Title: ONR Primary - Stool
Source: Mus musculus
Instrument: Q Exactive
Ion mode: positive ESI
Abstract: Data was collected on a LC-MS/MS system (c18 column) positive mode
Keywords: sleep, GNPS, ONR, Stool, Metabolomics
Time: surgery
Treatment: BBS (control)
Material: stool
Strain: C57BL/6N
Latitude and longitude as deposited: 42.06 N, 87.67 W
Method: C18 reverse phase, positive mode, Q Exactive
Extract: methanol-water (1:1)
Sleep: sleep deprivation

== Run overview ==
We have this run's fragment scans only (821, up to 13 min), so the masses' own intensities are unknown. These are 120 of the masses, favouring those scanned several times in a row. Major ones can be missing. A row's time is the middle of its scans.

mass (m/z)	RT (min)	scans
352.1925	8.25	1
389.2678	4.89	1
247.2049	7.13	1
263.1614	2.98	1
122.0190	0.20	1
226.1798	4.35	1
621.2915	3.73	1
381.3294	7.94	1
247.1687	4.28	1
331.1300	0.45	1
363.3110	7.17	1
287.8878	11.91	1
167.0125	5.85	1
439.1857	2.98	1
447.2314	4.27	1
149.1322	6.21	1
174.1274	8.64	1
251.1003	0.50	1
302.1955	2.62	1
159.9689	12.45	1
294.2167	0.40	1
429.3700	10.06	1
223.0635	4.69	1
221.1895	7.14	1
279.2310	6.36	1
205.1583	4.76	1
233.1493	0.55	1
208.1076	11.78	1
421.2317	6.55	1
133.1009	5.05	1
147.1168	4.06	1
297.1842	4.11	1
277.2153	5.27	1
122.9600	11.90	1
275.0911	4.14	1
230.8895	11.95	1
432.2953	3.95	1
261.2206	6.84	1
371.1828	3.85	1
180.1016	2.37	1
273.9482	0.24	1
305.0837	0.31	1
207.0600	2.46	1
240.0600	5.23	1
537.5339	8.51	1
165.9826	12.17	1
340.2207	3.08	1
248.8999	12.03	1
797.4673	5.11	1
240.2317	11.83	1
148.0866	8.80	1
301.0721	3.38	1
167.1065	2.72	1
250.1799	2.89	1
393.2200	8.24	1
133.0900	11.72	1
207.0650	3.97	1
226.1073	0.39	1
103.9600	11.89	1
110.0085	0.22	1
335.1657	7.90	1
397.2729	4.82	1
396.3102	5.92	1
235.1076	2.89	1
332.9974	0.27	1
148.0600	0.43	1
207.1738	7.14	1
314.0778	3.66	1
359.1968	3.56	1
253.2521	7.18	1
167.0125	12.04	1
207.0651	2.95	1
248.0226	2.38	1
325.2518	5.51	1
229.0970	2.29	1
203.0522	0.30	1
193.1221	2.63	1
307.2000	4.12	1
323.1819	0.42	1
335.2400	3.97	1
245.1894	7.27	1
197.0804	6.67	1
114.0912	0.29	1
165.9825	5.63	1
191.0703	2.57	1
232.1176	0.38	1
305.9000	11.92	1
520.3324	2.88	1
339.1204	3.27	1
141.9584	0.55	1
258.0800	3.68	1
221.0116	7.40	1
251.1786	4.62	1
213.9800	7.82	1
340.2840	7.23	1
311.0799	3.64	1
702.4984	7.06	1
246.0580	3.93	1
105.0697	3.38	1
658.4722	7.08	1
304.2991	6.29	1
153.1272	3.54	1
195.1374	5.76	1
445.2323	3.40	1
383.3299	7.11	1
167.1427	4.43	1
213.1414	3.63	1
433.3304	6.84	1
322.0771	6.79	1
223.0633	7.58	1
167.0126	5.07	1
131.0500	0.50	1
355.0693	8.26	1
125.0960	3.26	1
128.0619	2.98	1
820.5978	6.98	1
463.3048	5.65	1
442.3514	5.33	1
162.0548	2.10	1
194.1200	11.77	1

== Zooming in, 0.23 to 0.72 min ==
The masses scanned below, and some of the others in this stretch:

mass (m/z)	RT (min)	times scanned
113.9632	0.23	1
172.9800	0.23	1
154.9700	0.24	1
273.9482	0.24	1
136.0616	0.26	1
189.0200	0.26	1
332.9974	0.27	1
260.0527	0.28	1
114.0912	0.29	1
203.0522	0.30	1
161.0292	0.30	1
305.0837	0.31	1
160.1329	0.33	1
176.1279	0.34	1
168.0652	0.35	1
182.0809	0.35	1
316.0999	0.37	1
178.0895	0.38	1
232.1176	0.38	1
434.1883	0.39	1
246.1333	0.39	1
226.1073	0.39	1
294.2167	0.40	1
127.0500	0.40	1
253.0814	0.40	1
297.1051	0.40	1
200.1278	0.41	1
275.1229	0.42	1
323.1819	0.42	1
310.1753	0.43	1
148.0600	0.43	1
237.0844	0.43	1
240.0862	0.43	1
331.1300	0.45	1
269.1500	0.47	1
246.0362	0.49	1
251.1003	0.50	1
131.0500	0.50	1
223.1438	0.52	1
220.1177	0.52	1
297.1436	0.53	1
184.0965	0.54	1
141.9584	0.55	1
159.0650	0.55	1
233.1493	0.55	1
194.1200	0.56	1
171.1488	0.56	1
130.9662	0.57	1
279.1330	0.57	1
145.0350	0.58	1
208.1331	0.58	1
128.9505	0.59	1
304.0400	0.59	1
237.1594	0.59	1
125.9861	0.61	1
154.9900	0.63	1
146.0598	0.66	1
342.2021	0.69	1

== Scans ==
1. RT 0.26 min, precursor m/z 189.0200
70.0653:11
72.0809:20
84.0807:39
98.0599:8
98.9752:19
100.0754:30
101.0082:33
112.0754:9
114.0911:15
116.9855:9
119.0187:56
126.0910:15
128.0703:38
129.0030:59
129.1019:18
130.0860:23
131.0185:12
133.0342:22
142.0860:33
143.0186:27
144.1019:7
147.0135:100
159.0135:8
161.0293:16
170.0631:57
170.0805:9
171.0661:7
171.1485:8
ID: Unassigned.

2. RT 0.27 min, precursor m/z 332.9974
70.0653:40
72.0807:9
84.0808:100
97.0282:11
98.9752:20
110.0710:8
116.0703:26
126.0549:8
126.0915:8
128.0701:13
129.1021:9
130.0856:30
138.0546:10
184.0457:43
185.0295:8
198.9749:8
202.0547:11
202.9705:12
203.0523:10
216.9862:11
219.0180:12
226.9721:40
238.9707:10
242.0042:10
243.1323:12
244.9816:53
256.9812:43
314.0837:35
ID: Low-mass fragments fit 129.1021 C6H13N2O+, 126.0915 C7H12NO+, 126.0549 C6H8NO2+, 116.0703 C5H10NO2+, 110.0710 C5H8N3+, 97.0282 C5H5O2+, 84.0808 C5H10N+, 72.0807 C4H10N+, 70.0653 C4H8N+. Often a marker: 84.0808 (lysine or pipecolate immonium), 70.0653 (proline immonium); isomers are possible.

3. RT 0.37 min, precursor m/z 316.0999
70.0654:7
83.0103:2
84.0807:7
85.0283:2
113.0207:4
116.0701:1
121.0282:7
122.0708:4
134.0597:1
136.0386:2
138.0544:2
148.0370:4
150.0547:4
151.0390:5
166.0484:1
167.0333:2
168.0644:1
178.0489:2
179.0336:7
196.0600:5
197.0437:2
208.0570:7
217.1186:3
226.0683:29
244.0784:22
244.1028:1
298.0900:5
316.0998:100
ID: Level 3: C11H19NO8 | [M+Na]+ | N-Acetylmuramic Acid or isomer | CC(=O)NC1C(O)OC(CO)C(O)C1OC(C)C(=O)O.
Assigned peaks: 83.0103 C2H4NaO2+; 113.0207 C3H6NaO3+; 138.0544 C7H8NO2+; 148.0370 C6H7NNaO2+ (C5H12O6 lost); 167.0333 C8H7O4+; 168.0644 C8H10NO3+; 208.0570 C8H11NNaO4+ (C3H8O4 lost); 226.0683 C8H13NNaO5+ (C3H6O3 lost); 244.0784 C8H15NNaO6+ (C3H4O2 lost); 298.0900 C11H17NNaO7+ (H2O lost); 316.0998 C11H19NNaO8+ precursor

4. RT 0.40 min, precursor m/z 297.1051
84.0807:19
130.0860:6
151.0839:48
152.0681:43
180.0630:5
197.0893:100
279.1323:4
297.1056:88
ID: C11H18N2NaO6+; most likely C11H18N2O6 as [M+Na]+. No structure assigned.
Assigned peaks: 84.0807 C5H10N+; 130.0860 C6H12NO2+ (C5H6NNaO4 lost); 151.0839 C6H12N2NaO+ (C5H6O5 lost); 152.0681 C6H11NNaO2+ (C5H7NO4 lost); 180.0630 C7H11NNaO3+ (C4H7NO3 lost); 197.0893 C7H14N2NaO3+ (C4H4O3 lost); 297.1056 C11H18N2NaO6+ precursor

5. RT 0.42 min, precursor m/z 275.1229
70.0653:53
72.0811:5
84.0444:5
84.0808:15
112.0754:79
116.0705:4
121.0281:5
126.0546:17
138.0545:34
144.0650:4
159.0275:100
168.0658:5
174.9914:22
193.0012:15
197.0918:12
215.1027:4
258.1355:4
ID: Elutes with scan 4, and the two masses fit one molecule, C11H18N2O6, as [M+Na]+ there and [M+H]+ here. So this ion is probably C11H19N2O6+.
Possible structures for C11H18N2O6 [M+H]+ (probability): CC(=O)NCCCC(NC(=O)CCC(=O)O)C(=O)O (in silico) (0.09); CC(=O)NC(CCCNC(=O)CCC(=O)O)C(=O)O (in silico) (0.06); other (0.85)
Assigned peaks: 70.0653 C4H8N+; 72.0811 C4H10N+; 84.0444 C4H6NO+ (C7H13NO5 lost); 84.0808 C5H10N+ (C6H9NO6 lost); 112.0754 C6H10NO+ (C5H9NO5 lost); 116.0705 C5H10NO2+ (C6H9NO4 lost); 121.0281 C7H5O2+; 126.0546 C6H8NO2+ (C5H11NO4 lost); 138.0545 C7H8NO2+ (C4H11NO4 lost); 144.0650 C6H10NO3+ (C5H9NO3 lost); 168.0658 C8H10NO3+ (C3H9NO3 lost); 197.0918 C9H13N2O3+ (C2H6O3 lost); 215.1027 C9H15N2O4+ (C2H4O2 lost)

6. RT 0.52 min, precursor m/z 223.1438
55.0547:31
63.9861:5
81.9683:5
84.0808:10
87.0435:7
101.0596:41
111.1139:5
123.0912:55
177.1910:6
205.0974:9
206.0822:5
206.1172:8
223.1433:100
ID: Tentative composition C12H19N2O2+.
Assigned peaks: 55.0547 C4H7+ (C8H12N2O2 lost); 84.0808 C5H10N+ (C7H9NO2 lost); 87.0435 C4H7O2+ (C8H12N2 lost); 101.0596 C5H9O2+ (C7H10N2 lost); 123.0912 C7H11N2+ (C5H8O2 lost); 206.1172 C12H16NO2+ (NH3 lost); 223.1433 C12H19N2O2+ precursor

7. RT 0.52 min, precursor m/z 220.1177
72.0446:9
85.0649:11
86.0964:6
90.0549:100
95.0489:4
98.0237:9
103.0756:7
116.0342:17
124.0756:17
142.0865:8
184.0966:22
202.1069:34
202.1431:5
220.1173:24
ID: pantothenic acid, C9H17NO5, [M+H]+, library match (level 2). SMILES CC(C)(CO)C(O)C(=O)NCCC(=O)O.
Assigned peaks: 72.0446 C3H6NO+ (C6H12O4 lost); 85.0649 C5H9O+ (C4H9NO4 lost); 86.0964 C5H12N+ (C4H6O5 lost); 90.0549 C3H8NO2+ (C6H10O3 lost); 95.0489 C6H7O+; 98.0237 C4H4NO2+; 103.0756 C5H11O2+ (C4H7NO3 lost); 116.0342 C4H6NO3+ (C5H12O2 lost); 124.0756 C7H10NO+; 142.0865 C7H12NO2+ (C2H6O3 lost); 184.0966 C9H14NO3+ (2 H2O lost); 202.1069 C9H16NO4+ (H2O lost); 220.1173 C9H18NO5+ precursor

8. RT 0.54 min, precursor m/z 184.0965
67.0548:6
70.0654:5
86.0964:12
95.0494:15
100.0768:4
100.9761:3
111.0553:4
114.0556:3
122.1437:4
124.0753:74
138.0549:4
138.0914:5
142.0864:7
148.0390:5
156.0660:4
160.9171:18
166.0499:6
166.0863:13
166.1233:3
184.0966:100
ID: Appears at about the same time as scan 7, and together they fit one molecule, C9H17NO5, as [M+H]+ there and [M+H-2H2O]+ here. That would make the ion C9H14NO3+.
Assigned peaks: 67.0548 C5H7+ (C4H7NO3 lost); 70.0654 C4H8N+ (C5H6O3 lost); 86.0964 C5H12N+ (C4H2O3 lost); 95.0494 C6H7O+ (C3H7NO2 lost); 114.0556 C5H8NO2+ (C4H6O lost); 124.0753 C7H10NO+ (C2H4O2 lost); 138.0549 C7H8NO2+ (C2H6O lost); 138.0914 C8H12NO+ (CH2O2 lost); 142.0864 C7H12NO2+ (C2H2O lost); 156.0660 C7H10NO3+ (C2H4 lost); 166.0863 C9H12NO2+ (H2O lost); 184.0966 C9H14NO3+ precursor

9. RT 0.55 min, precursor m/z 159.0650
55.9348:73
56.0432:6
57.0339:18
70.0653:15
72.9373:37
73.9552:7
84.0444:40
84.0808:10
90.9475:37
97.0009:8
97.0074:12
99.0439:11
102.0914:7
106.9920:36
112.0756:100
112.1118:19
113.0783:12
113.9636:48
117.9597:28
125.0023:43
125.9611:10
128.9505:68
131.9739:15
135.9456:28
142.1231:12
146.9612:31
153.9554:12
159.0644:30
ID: Losses from the precursor: C2H4O2 to 99.0439. Low-mass fragments fit 99.0439 C5H7O2+, 84.0444 C4H6NO+, 57.0339 C3H5O+. Often a marker: 84.0444 (glutamate or glutamine fragment); isomers are possible.

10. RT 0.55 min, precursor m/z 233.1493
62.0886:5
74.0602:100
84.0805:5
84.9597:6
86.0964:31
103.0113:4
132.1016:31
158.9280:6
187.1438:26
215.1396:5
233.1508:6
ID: C10H21N2O4+; most likely C10H20N2O4 as [M+H]+. No structure assigned.
Assigned peaks: 74.0602 C3H8NO+ (C7H13NO3 lost); 84.0805 C5H10N+ (C5H11NO4 lost); 86.0964 C5H12N+ (C5H9NO4 lost); 132.1016 C6H14NO2+ (C4H7NO2 lost); 187.1438 C9H19N2O2+ (CH2O2 lost); 215.1396 C10H19N2O3+ (H2O lost); 233.1508 C10H21N2O4+ precursor

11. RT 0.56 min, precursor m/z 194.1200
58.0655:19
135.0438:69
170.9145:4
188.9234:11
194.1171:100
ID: C11H16NO2+; most likely C11H15NO2 as [M+H]+. No structure assigned.
Possible structures for C11H15NO2 [M+H]+ (probability): Butyl 4-aminobenzoate, CCCCOC(=O)c1ccc(N)cc1 (0.30); pentyl pyridine-4-carboxylate, CCCCCOC(=O)c1ccncc1 (0.07); other (0.63)
Assigned peaks: 58.0655 C3H8N+ (C8H8O2 lost); 135.0438 C8H7O2+ (C3H9N lost); 194.1171 C11H16NO2+ precursor

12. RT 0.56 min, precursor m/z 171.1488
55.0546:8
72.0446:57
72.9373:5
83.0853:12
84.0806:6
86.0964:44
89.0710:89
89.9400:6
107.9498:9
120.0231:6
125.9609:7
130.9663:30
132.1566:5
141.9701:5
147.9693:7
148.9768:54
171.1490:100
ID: [M+H]+ of C9H18N2O; best candidate, uncertain: 3-Cyclohexyl-1,1-dimethylurea, CN(C)C(=O)NC1CCCCC1.
Possible structures for C9H18N2O [M+H]+ (probability): 3-Cyclohexyl-1,1-dimethylurea, CN(C)C(=O)NC1CCCCC1 (0.58); other (0.42)
Assigned peaks: 55.0546 C4H7+ (C5H12N2O lost); 72.0446 C3H6NO+ (C6H13N lost); 83.0853 C6H11+ (C3H8N2O lost); 84.0806 C5H10N+ (C4H9NO lost); 86.0964 C5H12N+ (C4H7NO lost); 89.0710 C3H9N2O+ (C6H10 lost); 171.1490 C9H19N2O+ precursor

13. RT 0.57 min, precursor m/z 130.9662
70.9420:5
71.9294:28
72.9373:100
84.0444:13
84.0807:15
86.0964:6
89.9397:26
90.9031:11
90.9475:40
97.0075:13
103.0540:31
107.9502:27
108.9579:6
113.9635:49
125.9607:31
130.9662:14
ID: Likely inorganic or metal-containing ion.

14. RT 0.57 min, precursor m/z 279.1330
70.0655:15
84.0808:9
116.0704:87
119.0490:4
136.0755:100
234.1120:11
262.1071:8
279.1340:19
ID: C14H18N2O4, seen as [M+H]+. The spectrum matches tyrosyl-proline, NC(Cc1ccc(O)cc1)C(=O)N1CCCC1C(=O)O (MSI level 2). A positional isomer or stereoisomer could give the same spectrum.
Assigned peaks: 70.0655 C4H8N+ pyrrolinium (proline/pyrrolidine immonium); 84.0808 C5H10N+ (C9H9NO4 lost); 116.0704 C5H10NO2+ (C9H9NO2 lost); 119.0490 C8H7O+ (C6H12N2O3 lost); 136.0755 C8H10NO+ tyrosine immonium; 234.1120 C13H16NO3+ (CH3NO lost); 262.1071 C14H16NO4+ (NH3 lost); 279.1340 C14H19N2O4+ precursor

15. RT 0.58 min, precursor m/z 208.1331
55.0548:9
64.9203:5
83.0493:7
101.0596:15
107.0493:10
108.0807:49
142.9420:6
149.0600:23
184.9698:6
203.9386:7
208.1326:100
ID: The ion is C12H18NO2+.
Assigned peaks: 55.0548 C4H7+ (C8H11NO2 lost); 83.0493 C5H7O+ (C7H11NO lost); 101.0596 C5H9O2+ (C7H9N lost); 107.0493 C7H7O+ (C5H11NO lost); 108.0807 C7H10N+ (C5H8O2 lost); 149.0600 C9H9O2+ (C3H9N lost); 208.1326 C12H18NO2+ precursor

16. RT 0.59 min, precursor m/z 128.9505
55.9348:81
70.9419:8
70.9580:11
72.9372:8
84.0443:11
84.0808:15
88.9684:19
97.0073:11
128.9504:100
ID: Likely inorganic or metal-containing ion.

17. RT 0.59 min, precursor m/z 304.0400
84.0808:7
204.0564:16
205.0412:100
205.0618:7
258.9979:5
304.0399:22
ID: Reads as calcium adduct ion (CaC17H12O3+).

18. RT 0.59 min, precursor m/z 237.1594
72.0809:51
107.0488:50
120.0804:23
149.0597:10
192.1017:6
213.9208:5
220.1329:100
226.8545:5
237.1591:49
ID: [M+H]+ of C13H20N2O2; best candidate, uncertain: N-(4-aminobutyl)-3-(4-hydroxyphenyl)propanimidic acid, NCCCCNC(=O)CCc1ccc(O)cc1.
Possible structures for C13H20N2O2 [M+H]+ (probability): N-(4-aminobutyl)-3-(4-hydroxyphenyl)propanimidic acid, NCCCCNC(=O)CCc1ccc(O)cc1 (0.64); N-(4-aminobutyl)-3-(2-hydroxyphenyl)propanamide, NCCCCNC(=O)CCc1ccccc1O (0.03); other (0.33)
Assigned peaks: 72.0809 C4H10N+ (C9H11NO2 lost); 107.0488 C7H7O+ (C6H14N2O lost); 120.0804 C8H10N+ (C5H11NO2 lost); 149.0597 C9H9O2+ (C4H12N2 lost); 192.1017 C11H14NO2+ (C2H7N lost); 220.1329 C13H18NO2+ (NH3 lost); 237.1591 C13H21N2O2+ precursor

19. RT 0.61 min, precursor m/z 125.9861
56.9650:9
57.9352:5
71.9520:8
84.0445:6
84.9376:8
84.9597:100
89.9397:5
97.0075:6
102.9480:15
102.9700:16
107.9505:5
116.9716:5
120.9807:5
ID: Likely inorganic or metal-containing ion.

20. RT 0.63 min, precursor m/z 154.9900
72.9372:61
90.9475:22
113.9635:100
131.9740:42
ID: Likely inorganic or metal-containing ion.

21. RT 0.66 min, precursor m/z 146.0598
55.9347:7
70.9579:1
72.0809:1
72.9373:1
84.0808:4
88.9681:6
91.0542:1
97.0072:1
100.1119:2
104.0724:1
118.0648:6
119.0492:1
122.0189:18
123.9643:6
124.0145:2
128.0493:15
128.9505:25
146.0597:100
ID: The ion is C9H8NO+.

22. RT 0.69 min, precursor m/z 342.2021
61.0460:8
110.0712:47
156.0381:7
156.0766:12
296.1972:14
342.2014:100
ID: Tentative composition C16H28N3O5+. A better scan would help confirm this.
Assigned peaks: 110.0712 C5H8N3+; 156.0766 C6H10N3O2+ (C10H18O3 lost); 296.1972 C15H26N3O3+ (CH2O2 lost); 342.2014 C16H28N3O5+ precursor

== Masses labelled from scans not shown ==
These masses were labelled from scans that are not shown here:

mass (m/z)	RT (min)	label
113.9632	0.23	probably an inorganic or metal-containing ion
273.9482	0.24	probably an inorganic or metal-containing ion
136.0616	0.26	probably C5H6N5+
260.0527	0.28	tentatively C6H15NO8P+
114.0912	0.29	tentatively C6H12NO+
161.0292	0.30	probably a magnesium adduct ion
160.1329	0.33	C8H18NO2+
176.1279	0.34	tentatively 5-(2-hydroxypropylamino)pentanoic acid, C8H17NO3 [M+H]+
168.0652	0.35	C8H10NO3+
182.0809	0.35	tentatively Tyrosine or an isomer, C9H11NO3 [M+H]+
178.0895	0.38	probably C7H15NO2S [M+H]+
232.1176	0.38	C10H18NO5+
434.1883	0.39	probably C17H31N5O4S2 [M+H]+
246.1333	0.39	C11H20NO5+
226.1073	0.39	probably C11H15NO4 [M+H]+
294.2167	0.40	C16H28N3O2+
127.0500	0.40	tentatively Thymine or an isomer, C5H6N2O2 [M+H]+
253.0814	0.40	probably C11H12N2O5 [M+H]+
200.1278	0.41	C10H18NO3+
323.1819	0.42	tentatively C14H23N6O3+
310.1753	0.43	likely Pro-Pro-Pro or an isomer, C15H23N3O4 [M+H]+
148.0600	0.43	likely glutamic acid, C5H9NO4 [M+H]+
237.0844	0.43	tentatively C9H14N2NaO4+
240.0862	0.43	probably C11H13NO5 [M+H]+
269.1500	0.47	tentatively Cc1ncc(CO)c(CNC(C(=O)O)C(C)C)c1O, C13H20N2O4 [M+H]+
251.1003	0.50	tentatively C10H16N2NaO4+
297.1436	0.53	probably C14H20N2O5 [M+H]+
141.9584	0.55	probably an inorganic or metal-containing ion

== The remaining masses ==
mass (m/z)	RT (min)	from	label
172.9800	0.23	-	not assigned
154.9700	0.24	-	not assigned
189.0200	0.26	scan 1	not assigned
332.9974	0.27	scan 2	not assigned
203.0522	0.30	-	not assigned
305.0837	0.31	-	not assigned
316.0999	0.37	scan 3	tentatively N-Acetylmuramic Acid or an isomer, C11H19NO8 [M+Na]+
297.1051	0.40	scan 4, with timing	probably [M+Na]+ of the molecule that gives 275.1229 (C11H18N2O6)
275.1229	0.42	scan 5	probably C11H18N2O6 [M+H]+
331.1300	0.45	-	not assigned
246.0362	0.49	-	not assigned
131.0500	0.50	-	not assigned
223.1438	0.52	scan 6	tentatively C12H19N2O2+
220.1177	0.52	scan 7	putatively pantothenic acid, C9H17NO5 [M+H]+
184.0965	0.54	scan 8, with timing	probably [M+H-2H2O]+ of the molecule that gives 220.1177 (putatively pantothenic acid)
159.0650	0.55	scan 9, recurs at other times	not assigned (perhaps background, or a peak's tail)
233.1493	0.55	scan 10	probably C10H20N2O4 [M+H]+
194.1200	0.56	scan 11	probably C11H15NO2 [M+H]+
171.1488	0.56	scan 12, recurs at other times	tentatively 3-Cyclohexyl-1,1-dimethylurea, C9H18N2O [M+H]+ (perhaps background, or a peak's tail)
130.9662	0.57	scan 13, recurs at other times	probably an inorganic or metal-containing ion (perhaps background, or a peak's tail)
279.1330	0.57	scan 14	putatively tyrosyl-proline, C14H18N2O4 [M+H]+
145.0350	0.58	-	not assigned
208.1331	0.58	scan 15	C12H18NO2+
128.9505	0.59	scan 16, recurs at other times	probably an inorganic or metal-containing ion (perhaps background, or a peak's tail)
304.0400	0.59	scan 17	probably a calcium adduct ion
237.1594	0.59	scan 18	tentatively N-(4-aminobutyl)-3-(4-hydroxyphenyl)propanimidic acid, C13H20N2O2 [M+H]+
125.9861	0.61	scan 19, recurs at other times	probably an inorganic or metal-containing ion (perhaps background, or a peak's tail)
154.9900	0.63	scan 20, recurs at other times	probably an inorganic or metal-containing ion (perhaps background, or a peak's tail)
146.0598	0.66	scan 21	probably C9H8NO+
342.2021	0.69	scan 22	tentatively C16H28N3O5+

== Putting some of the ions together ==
- At 0.42 min, 2 masses probably come from one molecule, C11H18N2O6: 275.1229 [M+H]+ and 297.1051 [M+Na]+.
- At 0.52 min, 2 masses probably come from one molecule, putatively pantothenic acid (C9H17NO5): 220.1177 [M+H]+ and 184.0965 [M+H-2H2O]+.